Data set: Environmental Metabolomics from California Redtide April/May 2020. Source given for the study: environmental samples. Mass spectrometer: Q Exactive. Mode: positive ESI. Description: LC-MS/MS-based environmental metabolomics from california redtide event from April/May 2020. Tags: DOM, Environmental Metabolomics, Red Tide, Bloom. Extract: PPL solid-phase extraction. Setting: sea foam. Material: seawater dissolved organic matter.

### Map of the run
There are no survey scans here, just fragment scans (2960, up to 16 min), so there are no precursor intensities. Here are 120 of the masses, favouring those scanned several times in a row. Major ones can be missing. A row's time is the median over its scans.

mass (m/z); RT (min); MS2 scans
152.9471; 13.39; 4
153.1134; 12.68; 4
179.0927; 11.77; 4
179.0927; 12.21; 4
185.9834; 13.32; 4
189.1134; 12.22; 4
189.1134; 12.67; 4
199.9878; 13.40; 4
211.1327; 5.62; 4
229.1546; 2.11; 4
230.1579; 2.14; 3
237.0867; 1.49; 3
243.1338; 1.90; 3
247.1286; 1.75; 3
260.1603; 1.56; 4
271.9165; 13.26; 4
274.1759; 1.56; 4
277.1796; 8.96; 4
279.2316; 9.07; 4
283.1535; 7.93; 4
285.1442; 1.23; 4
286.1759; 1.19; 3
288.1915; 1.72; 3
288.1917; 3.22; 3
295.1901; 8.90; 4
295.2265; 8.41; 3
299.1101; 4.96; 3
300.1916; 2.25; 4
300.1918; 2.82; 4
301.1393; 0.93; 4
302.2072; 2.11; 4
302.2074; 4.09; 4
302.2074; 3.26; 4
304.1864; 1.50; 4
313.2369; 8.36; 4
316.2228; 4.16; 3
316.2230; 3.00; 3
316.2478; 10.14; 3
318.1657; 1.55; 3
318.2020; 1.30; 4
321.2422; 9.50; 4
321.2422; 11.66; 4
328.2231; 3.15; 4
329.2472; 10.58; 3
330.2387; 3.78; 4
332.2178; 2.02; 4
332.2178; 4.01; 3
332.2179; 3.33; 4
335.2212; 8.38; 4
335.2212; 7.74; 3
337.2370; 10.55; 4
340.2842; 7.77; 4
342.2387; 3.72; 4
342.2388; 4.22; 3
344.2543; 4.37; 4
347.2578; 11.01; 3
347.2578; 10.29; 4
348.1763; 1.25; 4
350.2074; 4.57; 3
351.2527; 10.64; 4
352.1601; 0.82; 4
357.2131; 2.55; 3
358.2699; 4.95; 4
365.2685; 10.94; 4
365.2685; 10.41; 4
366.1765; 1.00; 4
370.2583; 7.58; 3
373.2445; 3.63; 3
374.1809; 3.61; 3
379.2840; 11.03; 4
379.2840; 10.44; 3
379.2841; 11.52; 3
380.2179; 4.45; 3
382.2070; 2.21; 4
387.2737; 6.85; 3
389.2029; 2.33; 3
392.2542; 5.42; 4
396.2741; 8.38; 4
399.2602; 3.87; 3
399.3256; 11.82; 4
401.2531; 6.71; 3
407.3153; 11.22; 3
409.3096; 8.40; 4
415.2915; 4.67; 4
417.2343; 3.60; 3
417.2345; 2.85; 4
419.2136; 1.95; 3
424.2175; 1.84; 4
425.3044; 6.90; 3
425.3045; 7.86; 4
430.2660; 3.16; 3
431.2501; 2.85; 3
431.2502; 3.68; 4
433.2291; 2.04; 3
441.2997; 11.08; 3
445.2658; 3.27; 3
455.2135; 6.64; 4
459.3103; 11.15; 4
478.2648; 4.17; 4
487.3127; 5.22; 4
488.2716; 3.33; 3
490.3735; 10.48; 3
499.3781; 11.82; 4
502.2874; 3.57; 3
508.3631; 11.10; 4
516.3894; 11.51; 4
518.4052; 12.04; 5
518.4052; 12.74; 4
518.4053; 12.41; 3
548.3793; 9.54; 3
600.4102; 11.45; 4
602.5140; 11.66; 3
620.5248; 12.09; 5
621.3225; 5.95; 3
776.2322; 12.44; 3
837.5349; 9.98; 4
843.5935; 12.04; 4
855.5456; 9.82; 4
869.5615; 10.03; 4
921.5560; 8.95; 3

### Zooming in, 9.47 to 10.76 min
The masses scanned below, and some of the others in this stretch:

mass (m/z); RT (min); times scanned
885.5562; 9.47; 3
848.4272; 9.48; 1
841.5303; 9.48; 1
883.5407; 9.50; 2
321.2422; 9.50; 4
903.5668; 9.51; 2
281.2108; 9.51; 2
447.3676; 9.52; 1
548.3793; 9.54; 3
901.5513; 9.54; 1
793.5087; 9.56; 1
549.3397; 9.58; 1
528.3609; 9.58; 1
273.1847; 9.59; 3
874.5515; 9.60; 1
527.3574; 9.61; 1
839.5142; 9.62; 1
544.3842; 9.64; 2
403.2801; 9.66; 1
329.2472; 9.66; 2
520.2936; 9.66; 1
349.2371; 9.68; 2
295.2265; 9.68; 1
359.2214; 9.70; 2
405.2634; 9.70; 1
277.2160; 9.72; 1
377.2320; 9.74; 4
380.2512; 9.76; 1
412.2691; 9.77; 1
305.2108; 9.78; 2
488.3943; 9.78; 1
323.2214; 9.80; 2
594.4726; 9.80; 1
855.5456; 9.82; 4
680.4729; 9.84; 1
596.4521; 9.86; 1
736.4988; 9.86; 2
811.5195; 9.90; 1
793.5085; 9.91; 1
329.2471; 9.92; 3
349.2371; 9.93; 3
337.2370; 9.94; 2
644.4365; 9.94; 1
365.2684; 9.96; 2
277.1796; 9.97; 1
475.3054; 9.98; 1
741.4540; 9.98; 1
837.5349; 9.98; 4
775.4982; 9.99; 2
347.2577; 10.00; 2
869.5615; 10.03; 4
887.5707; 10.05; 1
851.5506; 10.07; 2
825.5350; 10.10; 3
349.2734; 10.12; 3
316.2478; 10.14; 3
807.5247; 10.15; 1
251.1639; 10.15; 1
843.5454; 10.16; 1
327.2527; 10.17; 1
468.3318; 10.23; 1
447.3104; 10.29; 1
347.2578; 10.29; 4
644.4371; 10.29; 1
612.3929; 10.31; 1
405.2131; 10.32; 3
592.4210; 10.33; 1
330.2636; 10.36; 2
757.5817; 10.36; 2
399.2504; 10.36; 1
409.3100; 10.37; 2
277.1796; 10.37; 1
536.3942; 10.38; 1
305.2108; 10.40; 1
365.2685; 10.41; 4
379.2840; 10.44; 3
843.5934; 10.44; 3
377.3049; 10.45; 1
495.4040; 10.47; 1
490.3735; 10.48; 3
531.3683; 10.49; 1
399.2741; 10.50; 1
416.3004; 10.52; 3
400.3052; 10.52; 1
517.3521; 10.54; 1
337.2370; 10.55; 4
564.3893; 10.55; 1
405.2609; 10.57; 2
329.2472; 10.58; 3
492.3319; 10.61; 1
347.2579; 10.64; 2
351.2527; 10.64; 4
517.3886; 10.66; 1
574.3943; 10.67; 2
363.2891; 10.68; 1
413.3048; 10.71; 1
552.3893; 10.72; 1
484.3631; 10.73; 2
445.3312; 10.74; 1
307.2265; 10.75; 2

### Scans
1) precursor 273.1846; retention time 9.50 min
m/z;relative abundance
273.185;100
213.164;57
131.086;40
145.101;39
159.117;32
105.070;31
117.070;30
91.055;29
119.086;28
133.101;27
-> The ion is C18H25O2+.
Annotated peaks: 273.185: C18H25O2+ (precursor); 213.164: C16H21+ (loss of C2H4O2); 159.117: C12H15+; 119.086: C9H11+; 117.070: C9H9+; 105.070: C8H9+; 91.055: C7H7+

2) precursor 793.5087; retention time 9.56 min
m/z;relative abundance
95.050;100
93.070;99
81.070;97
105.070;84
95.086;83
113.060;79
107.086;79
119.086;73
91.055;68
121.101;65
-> The ion is C44H73O12+.
Annotated peaks: 119.086: C9H11+; 113.060: C6H9O2+; 107.086: C8H11+; 105.070: C8H9+; 95.086: C7H11+; 95.050: C6H7O+; 93.070: C7H9+; 91.055: C7H7+; 81.070: C6H9+

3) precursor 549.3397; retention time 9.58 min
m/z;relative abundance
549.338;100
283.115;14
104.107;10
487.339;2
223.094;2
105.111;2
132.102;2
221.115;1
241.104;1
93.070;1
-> Ion C29H50NaO8+, likely [M+Na]+ of C29H50O8; structure open. Another ion of the same compound would help confirm this.
Annotated peaks: 549.338: C29H50NaO8+ (precursor); 487.339: C28H48NaO5+ (loss of CH2O3); 283.115: C12H20NaO6+; 241.104: C10H18NaO5+; 223.094: C10H16NaO4+; 221.115: C11H18NaO3+; 93.070: C7H9+

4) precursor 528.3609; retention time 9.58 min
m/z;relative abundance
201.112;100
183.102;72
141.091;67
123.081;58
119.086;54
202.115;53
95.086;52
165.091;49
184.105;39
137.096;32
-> Small ions: 141.091 C8H13O2+, 137.096 C9H13O+, 119.086 C9H11+, 95.086 C7H11+.

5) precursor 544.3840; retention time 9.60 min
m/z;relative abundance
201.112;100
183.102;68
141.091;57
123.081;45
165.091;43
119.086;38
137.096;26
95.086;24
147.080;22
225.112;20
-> Elutes with scan 3, and the two masses fit one molecule, C29H50O8, as [M+Na]+ there and [M+NH4]+ here. So this ion is probably C29H54NO8+.
Annotated peaks: 225.112: C12H17O4+; 201.112: C10H17O4+; 183.102: C10H15O3+; 165.091: C10H13O2+; 147.080: C10H11O+; 141.091: C8H13O2+; 137.096: C9H13O+; 119.086: C9H11+; 95.086: C7H11+

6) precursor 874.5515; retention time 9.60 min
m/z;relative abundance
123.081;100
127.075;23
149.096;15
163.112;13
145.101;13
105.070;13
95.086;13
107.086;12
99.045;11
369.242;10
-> Ion C45H80NO15+, likely [M+NH4]+ of C45H76O15; structure open.
Annotated peaks: 369.242: C24H33O3+; 163.112: C11H15O+; 149.096: C10H13O+; 127.075: C7H11O2+; 107.086: C8H11+; 105.070: C8H9+; 99.045: C5H7O2+; 95.086: C7H11+

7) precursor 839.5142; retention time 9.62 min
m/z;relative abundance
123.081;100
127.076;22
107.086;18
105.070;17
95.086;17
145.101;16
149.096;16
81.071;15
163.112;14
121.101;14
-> Elutes with scan 6, and the two masses fit one molecule, C45H76O15, as [M+NH4]+ there and [M+H-H2O]+ here. So this ion is probably C45H75O14+.
Annotated peaks: 163.112: C11H15O+; 149.096: C10H13O+; 127.076: C7H11O2+; 107.086: C8H11+; 105.070: C8H9+; 95.086: C7H11+; 81.071: C6H9+

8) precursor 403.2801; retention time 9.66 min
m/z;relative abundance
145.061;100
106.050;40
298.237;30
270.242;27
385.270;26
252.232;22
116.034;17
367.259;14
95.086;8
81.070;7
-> Ion C20H39N2O6+, likely [M+H]+ of C20H38N2O6; structure open. Likely class: Carboxylic acids and derivatives.
Annotated peaks: 385.270: C20H37N2O5+ (loss of H2O); 367.259: C20H35N2O4+ (loss of 2 H2O); 298.237: C17H32NO3+; 270.242: C16H32NO2+; 252.232: C16H30NO+; 145.061: C5H9N2O3+; 116.034: C4H6NO3+; 106.050: C3H8NO3+; 95.086: C7H11+; 81.070: C6H9+
Structure candidates for C20H38N2O6 [M+H]+, most likely first: 0.06 CCCCCCCCCCCCC(O)CC(=O)NCC(=O)NC(CO)C(=O)O (in silico); 0.05 CC(C)CCCCCCCCCC(O)CC(=O)NCC(=O)NC(CO)C(=O)O (in silico); 0.89 something else

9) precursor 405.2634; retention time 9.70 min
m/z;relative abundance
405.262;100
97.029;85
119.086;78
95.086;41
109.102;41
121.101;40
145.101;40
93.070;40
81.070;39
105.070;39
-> Ion C24H37O5+, likely [M+H]+ of C24H36O5; structure open.
Annotated peaks: 405.262: C24H37O5+ (precursor); 119.086: C9H11+; 109.102: C8H13+; 105.070: C8H9+; 97.029: C5H5O2+; 95.086: C7H11+; 93.070: C7H9+; 81.070: C6H9+

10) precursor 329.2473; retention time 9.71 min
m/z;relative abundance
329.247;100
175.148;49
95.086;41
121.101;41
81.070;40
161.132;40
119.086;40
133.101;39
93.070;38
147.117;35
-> The ion is C22H33O2+.
Annotated peaks: 329.247: C22H33O2+ (precursor); 175.148: C13H19+; 161.132: C12H17+; 119.086: C9H11+; 95.086: C7H11+; 93.070: C7H9+; 81.070: C6H9+

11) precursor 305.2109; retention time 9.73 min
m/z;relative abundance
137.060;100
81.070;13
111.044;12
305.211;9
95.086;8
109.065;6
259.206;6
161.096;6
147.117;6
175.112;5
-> The ion is C19H29O3+.
Annotated peaks: 305.211: C19H29O3+ (precursor); 259.206: C18H27O+ (loss of CH2O2); 175.112: C12H15O+; 161.096: C11H13O+; 137.060: C8H9O2+; 111.044: C6H7O2+; 109.065: C7H9O+; 95.086: C7H11+; 81.070: C6H9+

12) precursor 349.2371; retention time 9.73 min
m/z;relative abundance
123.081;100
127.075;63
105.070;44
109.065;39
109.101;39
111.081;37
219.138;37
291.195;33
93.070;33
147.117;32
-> The ion is C21H33O4+.
Annotated peaks: 291.195: C18H27O3+ (loss of C3H6O); 219.138: C14H19O2+; 127.075: C7H11O2+; 111.081: C7H11O+; 109.101: C8H13+; 109.065: C7H9O+; 105.070: C8H9+; 93.070: C7H9+

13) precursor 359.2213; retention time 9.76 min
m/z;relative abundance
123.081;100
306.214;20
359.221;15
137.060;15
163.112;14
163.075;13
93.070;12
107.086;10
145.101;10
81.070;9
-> The ion is C22H31O4+.
Annotated peaks: 359.221: C22H31O4+ (precursor); 163.112: C11H15O+; 163.075: C10H11O2+; 137.060: C8H9O2+; 107.086: C8H11+; 93.070: C7H9+; 81.070: C6H9+

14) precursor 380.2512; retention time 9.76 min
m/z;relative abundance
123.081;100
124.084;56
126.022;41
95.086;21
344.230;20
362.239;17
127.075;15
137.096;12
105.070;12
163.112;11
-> Neutral losses: 2 H2O to 344.230. Small ions: 163.112 C11H15O+, 137.096 C9H13O+, 127.075 C7H11O2+, 105.070 C8H9+, 95.086 C7H11+.

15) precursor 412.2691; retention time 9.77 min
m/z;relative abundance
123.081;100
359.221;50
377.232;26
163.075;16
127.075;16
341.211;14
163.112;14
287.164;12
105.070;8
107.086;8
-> Ion C22H38NO6+, likely [M+NH4]+ of C22H34O6; structure open.
Annotated peaks: 377.232: C22H33O5+ (loss of H2O + NH3); 359.221: C22H31O4+ (loss of 2 H2O + NH3); 341.211: C22H29O3+; 163.112: C11H15O+; 163.075: C10H11O2+; 127.075: C7H11O2+; 107.086: C8H11+; 105.070: C8H9+

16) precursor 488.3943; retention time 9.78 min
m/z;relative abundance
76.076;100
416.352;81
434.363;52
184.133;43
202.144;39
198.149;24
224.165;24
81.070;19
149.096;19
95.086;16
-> Ion C27H54NO6+, likely [M+H]+ of C27H53NO6; structure open.
Annotated peaks: 434.363: C27H48NO3+ (loss of 3 H2O); 416.352: C27H46NO2+; 224.165: C13H22NO2+; 202.144: C10H20NO3+; 198.149: C11H20NO2+; 184.133: C10H18NO2+; 149.096: C10H13O+; 95.086: C7H11+; 81.070: C6H9+; 76.076: C3H10NO+

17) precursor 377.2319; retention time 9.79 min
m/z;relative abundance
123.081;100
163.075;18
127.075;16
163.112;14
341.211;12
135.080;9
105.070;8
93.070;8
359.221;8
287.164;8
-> The ion is C22H33O5+.
Annotated peaks: 359.221: C22H31O4+ (loss of H2O); 341.211: C22H29O3+ (loss of 2 H2O); 287.164: C18H23O3+ (loss of C4H10O2); 163.112: C11H15O+; 163.075: C10H11O2+; 135.080: C9H11O+; 127.075: C7H11O2+; 105.070: C8H9+; 93.070: C7H9+

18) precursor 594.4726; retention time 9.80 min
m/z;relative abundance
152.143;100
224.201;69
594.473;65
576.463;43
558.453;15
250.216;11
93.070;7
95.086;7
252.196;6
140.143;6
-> The ion is C35H64NO6+.
Annotated peaks: 594.473: C35H64NO6+ (precursor); 576.463: C35H62NO5+ (loss of H2O); 558.453: C35H60NO4+ (loss of 2 H2O); 252.196: C15H26NO2+; 250.216: C16H28NO+; 224.201: C14H26NO+; 152.143: C10H18N+; 140.143: C9H18N+; 95.086: C7H11+; 93.070: C7H9+

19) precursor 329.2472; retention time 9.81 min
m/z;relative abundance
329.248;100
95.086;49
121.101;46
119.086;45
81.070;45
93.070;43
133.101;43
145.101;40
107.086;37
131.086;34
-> The ion is C22H33O2+. Likely class: Fatty Acyls.
Annotated peaks: 329.248: C22H33O2+ (precursor); 119.086: C9H11+; 107.086: C8H11+; 95.086: C7H11+; 93.070: C7H9+; 81.070: C6H9+

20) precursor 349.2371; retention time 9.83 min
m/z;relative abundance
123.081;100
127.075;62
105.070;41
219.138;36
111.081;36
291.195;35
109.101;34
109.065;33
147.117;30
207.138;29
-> The ion is C21H33O4+.
Annotated peaks: 291.195: C18H27O3+ (loss of C3H6O); 219.138: C14H19O2+; 207.138: C13H19O2+; 127.075: C7H11O2+; 111.081: C7H11O+; 109.101: C8H13+; 109.065: C7H9O+; 105.070: C8H9+

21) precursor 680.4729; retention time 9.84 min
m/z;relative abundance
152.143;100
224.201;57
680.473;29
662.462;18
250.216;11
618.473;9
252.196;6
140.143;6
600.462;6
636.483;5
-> Tentative composition C38H66NO9+.
Annotated peaks: 680.473: C38H66NO9+ (precursor); 662.462: C38H64NO8+ (loss of H2O); 636.483: C37H66NO7+ (loss of CO2); 618.473: C37H64NO6+ (loss of CH2O3); 600.462: C37H62NO5+ (loss of CH4O4); 252.196: C15H26NO2+; 250.216: C16H28NO+; 224.201: C14H26NO+; 152.143: C10H18N+; 140.143: C9H18N+

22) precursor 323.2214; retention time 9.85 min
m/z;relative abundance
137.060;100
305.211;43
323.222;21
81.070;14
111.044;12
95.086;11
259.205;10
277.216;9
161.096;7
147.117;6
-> Ion C19H31O4+, likely [M+H]+ of C19H30O4; structure open.
Annotated peaks: 323.222: C19H31O4+ (precursor); 305.211: C19H29O3+ (loss of H2O); 277.216: C18H29O2+ (loss of CH2O2); 259.205: C18H27O+ (loss of CH2O2 + H2O); 161.096: C11H13O+; 137.060: C8H9O2+; 111.044: C6H7O2+; 95.086: C7H11+; 81.070: C6H9+

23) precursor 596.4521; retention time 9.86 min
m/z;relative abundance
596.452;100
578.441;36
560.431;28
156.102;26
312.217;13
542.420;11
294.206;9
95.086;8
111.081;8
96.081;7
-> The ion is C34H62NO7+.
Annotated peaks: 596.452: C34H62NO7+ (precursor); 578.441: C34H60NO6+ (loss of H2O); 560.431: C34H58NO5+ (loss of 2 H2O); 542.420: C34H56NO4+ (loss of 3 H2O); 312.217: C17H30NO4+; 294.206: C17H28NO3+; 156.102: C8H14NO2+; 111.081: C7H11O+; 96.081: C6H10N+; 95.086: C7H11+

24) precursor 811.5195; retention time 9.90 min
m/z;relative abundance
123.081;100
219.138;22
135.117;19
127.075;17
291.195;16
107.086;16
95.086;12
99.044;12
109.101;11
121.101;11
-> The ion is C44H75O13+. Another ion of the same compound would help confirm this.
Annotated peaks: 291.195: C18H27O3+; 219.138: C14H19O2+; 135.117: C10H15+; 127.075: C7H11O2+; 109.101: C8H13+; 107.086: C8H11+; 99.044: C5H7O2+; 95.086: C7H11+

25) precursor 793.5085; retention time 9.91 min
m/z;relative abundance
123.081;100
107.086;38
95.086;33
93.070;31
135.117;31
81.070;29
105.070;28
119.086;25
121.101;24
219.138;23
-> The ion is C44H73O12+.
Annotated peaks: 219.138: C14H19O2+; 135.117: C10H15+; 119.086: C9H11+; 107.086: C8H11+; 105.070: C8H9+; 95.086: C7H11+; 93.070: C7H9+; 81.070: C6H9+

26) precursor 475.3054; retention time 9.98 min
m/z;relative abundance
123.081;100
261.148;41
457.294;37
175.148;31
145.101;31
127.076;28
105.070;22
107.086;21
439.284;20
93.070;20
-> Ion C28H43O6+, likely [M+H]+ of C28H42O6; structure open.
Annotated peaks: 457.294: C28H41O5+ (loss of H2O); 439.284: C28H39O4+ (loss of 2 H2O); 261.148: C16H21O3+; 175.148: C13H19+; 127.076: C7H11O2+; 107.086: C8H11+; 105.070: C8H9+; 93.070: C7H9+
Structure candidates for C28H42O6 [M+H]+, most likely first: 0.24 Ambruticin, CCC1OC(C(C)=CC(C)C=CC2C(C)C2C=CC2OC(CC(=O)O)CC(O)C2O)CC=C1C; 0.76 something else

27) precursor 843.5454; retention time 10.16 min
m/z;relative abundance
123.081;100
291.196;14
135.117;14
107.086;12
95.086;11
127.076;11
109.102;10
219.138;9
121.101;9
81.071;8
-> Small ions: 135.117 C10H15+, 127.076 C7H11O2+, 109.102 C8H13+, 107.086 C8H11+, 95.086 C7H11+, 81.071 C6H9+. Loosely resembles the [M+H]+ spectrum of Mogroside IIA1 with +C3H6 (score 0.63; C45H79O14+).

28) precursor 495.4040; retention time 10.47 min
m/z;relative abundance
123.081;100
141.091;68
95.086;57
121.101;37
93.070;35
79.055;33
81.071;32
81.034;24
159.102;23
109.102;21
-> The ion is C30H55O5+.
Annotated peaks: 159.102: C8H15O3+; 141.091: C8H13O2+; 109.102: C8H13+; 95.086: C7H11+; 93.070: C7H9+; 81.071: C6H9+; 81.034: C5H5O+; 79.055: C6H7+

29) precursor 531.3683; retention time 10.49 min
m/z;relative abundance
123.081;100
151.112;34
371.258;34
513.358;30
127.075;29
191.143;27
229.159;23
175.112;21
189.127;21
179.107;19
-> The ion is C32H51O6+.
Annotated peaks: 513.358: C32H49O5+ (loss of H2O); 371.258: C24H35O3+; 229.159: C16H21O+; 191.143: C13H19O+; 189.127: C13H17O+; 179.107: C11H15O2+; 175.112: C12H15O+; 151.112: C10H15O+; 127.075: C7H11O2+

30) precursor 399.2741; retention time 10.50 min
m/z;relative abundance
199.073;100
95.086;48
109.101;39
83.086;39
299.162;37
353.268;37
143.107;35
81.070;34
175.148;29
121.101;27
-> The ion is C22H39O6+. A better scan would help confirm this.
Annotated peaks: 353.268: C21H37O4+ (loss of CH2O2); 175.148: C13H19+; 143.107: C8H15O2+; 109.101: C8H13+; 95.086: C7H11+; 83.086: C6H11+; 81.070: C6H9+

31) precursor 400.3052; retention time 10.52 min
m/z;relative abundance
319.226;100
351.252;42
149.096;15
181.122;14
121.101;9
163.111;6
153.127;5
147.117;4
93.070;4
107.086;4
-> The ion is C22H42NO5+.
Annotated peaks: 351.252: C21H35O4+; 319.226: C20H31O3+; 181.122: C11H17O2+; 163.111: C11H15O+; 153.127: C10H17O+; 149.096: C10H13O+

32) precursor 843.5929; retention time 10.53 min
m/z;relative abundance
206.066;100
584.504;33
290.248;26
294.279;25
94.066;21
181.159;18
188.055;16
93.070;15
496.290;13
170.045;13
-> Small ions: 94.066 C6H8N+, 93.070 C7H9+.

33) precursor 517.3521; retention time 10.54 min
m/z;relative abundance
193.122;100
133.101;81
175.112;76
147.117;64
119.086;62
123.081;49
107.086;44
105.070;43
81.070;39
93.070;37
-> The ion is C31H49O6+.
Annotated peaks: 193.122: C12H17O2+; 175.112: C12H15O+; 119.086: C9H11+; 107.086: C8H11+; 105.070: C8H9+; 93.070: C7H9+; 81.070: C6H9+

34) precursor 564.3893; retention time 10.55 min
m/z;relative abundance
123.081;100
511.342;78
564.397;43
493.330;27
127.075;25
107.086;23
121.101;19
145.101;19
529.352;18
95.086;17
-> Ion C32H54NO7+, likely [M+NH4]+ of C32H50O7; structure open.
Annotated peaks: 529.352: C32H49O6+ (loss of H2O + NH3); 511.342: C32H47O5+ (loss of 2 H2O + NH3); 493.330: C32H45O4+; 127.075: C7H11O2+; 107.086: C8H11+; 95.086: C7H11+

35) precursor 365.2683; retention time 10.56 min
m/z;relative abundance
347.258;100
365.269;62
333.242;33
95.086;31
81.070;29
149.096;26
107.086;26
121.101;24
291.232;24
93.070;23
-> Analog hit: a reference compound | CC1=C(CCC(C)CC(=O)O)C2(C)CCCC(C)(C)C2C(=O)C1 | [M+H]+ | delta +44.0262 | +C2H4O. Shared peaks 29, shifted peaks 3. So [M+H]+ of C22H36O4. The link is tentative.
Annotated peaks: 365.269: C22H37O4+ (precursor); 347.258: C22H35O3+ (loss of H2O); 149.096: C10H13O+; 107.086: C8H11+; 95.086: C7H11+; 93.070: C7H9+; 81.070: C6H9+

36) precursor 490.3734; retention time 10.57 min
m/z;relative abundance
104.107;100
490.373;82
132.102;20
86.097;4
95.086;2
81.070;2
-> The ion is C26H52NO7+.
Annotated peaks: 490.373: C26H52NO7+ (precursor); 132.102: C6H14NO2+; 104.107: C5H14NO+

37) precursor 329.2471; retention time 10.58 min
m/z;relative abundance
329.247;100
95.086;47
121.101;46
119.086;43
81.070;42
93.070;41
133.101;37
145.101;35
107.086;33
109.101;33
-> The ion is C22H33O2+. Likely class: Fatty Acyls.
Annotated peaks: 329.247: C22H33O2+ (precursor); 119.086: C9H11+; 109.101: C8H13+; 107.086: C8H11+; 95.086: C7H11+; 93.070: C7H9+; 81.070: C6H9+

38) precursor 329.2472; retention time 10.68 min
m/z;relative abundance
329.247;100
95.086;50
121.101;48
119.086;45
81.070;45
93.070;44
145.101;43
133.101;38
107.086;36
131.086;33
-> The ion is C22H33O2+. Likely class: Fatty Acyls.
Annotated peaks: 329.247: C22H33O2+ (precursor); 119.086: C9H11+; 107.086: C8H11+; 95.086: C7H11+; 93.070: C7H9+; 81.070: C6H9+

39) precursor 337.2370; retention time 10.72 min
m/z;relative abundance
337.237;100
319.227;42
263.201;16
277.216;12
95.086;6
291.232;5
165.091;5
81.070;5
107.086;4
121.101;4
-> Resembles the [M+H-2H2O]+ spectrum of FA 18:2;O3 (m/z 293.2111); the precursor differs by +C2H4O. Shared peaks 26, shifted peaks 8. That gives C20H33O4+. The formula is firmer than the structure.
Annotated peaks: 337.237: C20H33O4+ (precursor); 319.227: C20H31O3+ (loss of H2O); 291.232: C19H31O2+ (loss of CH2O2); 165.091: C10H13O2+; 107.086: C8H11+; 95.086: C7H11+; 81.070: C6H9+

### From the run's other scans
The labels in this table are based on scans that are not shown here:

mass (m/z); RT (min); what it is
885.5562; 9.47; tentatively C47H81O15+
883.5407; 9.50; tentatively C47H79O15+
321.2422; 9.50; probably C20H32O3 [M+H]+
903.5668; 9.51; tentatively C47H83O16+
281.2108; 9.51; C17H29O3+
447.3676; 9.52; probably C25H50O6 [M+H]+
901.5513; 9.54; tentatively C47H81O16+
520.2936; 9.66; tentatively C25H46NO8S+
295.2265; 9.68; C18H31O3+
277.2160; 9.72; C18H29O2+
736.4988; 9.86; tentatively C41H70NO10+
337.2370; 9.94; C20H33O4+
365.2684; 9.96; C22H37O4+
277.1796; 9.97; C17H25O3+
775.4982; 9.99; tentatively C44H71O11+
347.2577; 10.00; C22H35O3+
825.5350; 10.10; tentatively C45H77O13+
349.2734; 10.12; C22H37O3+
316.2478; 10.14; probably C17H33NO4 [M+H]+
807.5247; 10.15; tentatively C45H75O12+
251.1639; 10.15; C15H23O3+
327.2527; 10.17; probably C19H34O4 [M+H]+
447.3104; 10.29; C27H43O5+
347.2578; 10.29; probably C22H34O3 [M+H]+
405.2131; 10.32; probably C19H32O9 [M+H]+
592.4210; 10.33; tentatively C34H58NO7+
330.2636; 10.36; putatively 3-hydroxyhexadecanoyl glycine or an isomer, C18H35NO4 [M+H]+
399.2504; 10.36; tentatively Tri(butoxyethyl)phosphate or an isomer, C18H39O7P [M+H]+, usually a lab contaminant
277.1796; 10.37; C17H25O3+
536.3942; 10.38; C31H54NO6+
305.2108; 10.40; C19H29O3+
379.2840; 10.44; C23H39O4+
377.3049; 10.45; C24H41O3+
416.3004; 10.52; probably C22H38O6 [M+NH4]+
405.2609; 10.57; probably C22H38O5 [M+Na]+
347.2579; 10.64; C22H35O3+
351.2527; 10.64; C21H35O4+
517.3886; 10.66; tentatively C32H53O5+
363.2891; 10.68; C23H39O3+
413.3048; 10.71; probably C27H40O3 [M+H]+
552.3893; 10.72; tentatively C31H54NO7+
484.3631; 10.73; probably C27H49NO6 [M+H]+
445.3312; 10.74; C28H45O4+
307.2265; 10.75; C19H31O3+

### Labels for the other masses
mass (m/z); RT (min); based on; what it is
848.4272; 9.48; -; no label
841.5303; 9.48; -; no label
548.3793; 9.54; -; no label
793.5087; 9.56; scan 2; C44H73O12+
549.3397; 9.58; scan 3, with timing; probably [M+Na]+ of the molecule that gives 544.3842 (C29H50O8)
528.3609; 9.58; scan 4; no label
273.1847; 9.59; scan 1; C18H25O2+
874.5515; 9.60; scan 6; probably C45H76O15 [M+NH4]+
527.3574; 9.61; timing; probably [M+H]+ of the molecule that gives 544.3842 (C29H50O8)
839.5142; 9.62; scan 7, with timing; probably [M+H-H2O]+ of the molecule that gives 874.5515 (C45H76O15)
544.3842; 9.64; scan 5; probably C29H50O8 [M+NH4]+
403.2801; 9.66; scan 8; probably C20H38N2O6 [M+H]+
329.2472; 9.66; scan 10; C22H33O2+
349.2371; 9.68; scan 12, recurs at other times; C21H33O4+ (perhaps background, or a peak's tail)
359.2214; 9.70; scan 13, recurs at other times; C22H31O4+ (perhaps background, or a peak's tail)
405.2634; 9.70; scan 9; probably C24H36O5 [M+H]+
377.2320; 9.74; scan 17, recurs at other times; C22H33O5+ (perhaps background, or a peak's tail)
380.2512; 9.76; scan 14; no label
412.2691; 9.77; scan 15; probably C22H34O6 [M+NH4]+
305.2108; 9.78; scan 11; C19H29O3+
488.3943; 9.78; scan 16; probably C27H53NO6 [M+H]+
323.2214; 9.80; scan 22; probably C19H30O4 [M+H]+
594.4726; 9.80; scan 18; C35H64NO6+
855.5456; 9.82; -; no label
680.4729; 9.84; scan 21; tentatively C38H66NO9+
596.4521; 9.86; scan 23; C34H62NO7+
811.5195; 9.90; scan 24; probably C44H75O13+
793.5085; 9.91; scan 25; C44H73O12+
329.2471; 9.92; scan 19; C22H33O2+
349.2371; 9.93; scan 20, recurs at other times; C21H33O4+ (perhaps background, or a peak's tail)
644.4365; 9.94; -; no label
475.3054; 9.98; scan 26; probably C28H42O6 [M+H]+
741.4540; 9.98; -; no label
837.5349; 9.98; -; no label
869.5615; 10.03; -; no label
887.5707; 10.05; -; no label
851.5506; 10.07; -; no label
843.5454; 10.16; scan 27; no label
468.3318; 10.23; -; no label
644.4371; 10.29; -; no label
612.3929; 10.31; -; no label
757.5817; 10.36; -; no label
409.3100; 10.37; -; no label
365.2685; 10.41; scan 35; probably C22H36O4 [M+H]+
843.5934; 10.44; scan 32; no label
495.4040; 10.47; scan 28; C30H55O5+
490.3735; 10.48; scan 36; C26H52NO7+
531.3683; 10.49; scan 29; C32H51O6+
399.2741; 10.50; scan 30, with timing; probably [M+H]+ of the molecule that gives 416.3004 (C22H38O6)
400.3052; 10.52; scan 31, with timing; probably [M+NH4]+ of the molecule that gives 405.2609 (C22H38O5)
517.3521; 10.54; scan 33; C31H49O6+
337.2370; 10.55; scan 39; C20H33O4+
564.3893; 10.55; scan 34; probably C32H50O7 [M+NH4]+
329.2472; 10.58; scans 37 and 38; C22H33O2+
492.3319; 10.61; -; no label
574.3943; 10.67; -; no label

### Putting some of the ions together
- At 9.60 min, 2 masses probably come from one molecule, C45H76O15: 874.5515 [M+NH4]+ and 839.5142 [M+H-H2O]+.
- At 9.64 min, 3 masses probably come from one molecule, C29H50O8: 544.3842 [M+NH4]+, 527.3574 [M+H]+ and 549.3397 [M+Na]+.
- At 10.52 min, 2 masses probably come from one molecule, C22H38O6: 416.3004 [M+NH4]+ and 399.2741 [M+H]+.
- At 10.57 min, 2 masses probably come from one molecule, C22H38O5: 405.2609 [M+Na]+ and 400.3052 [M+NH4]+.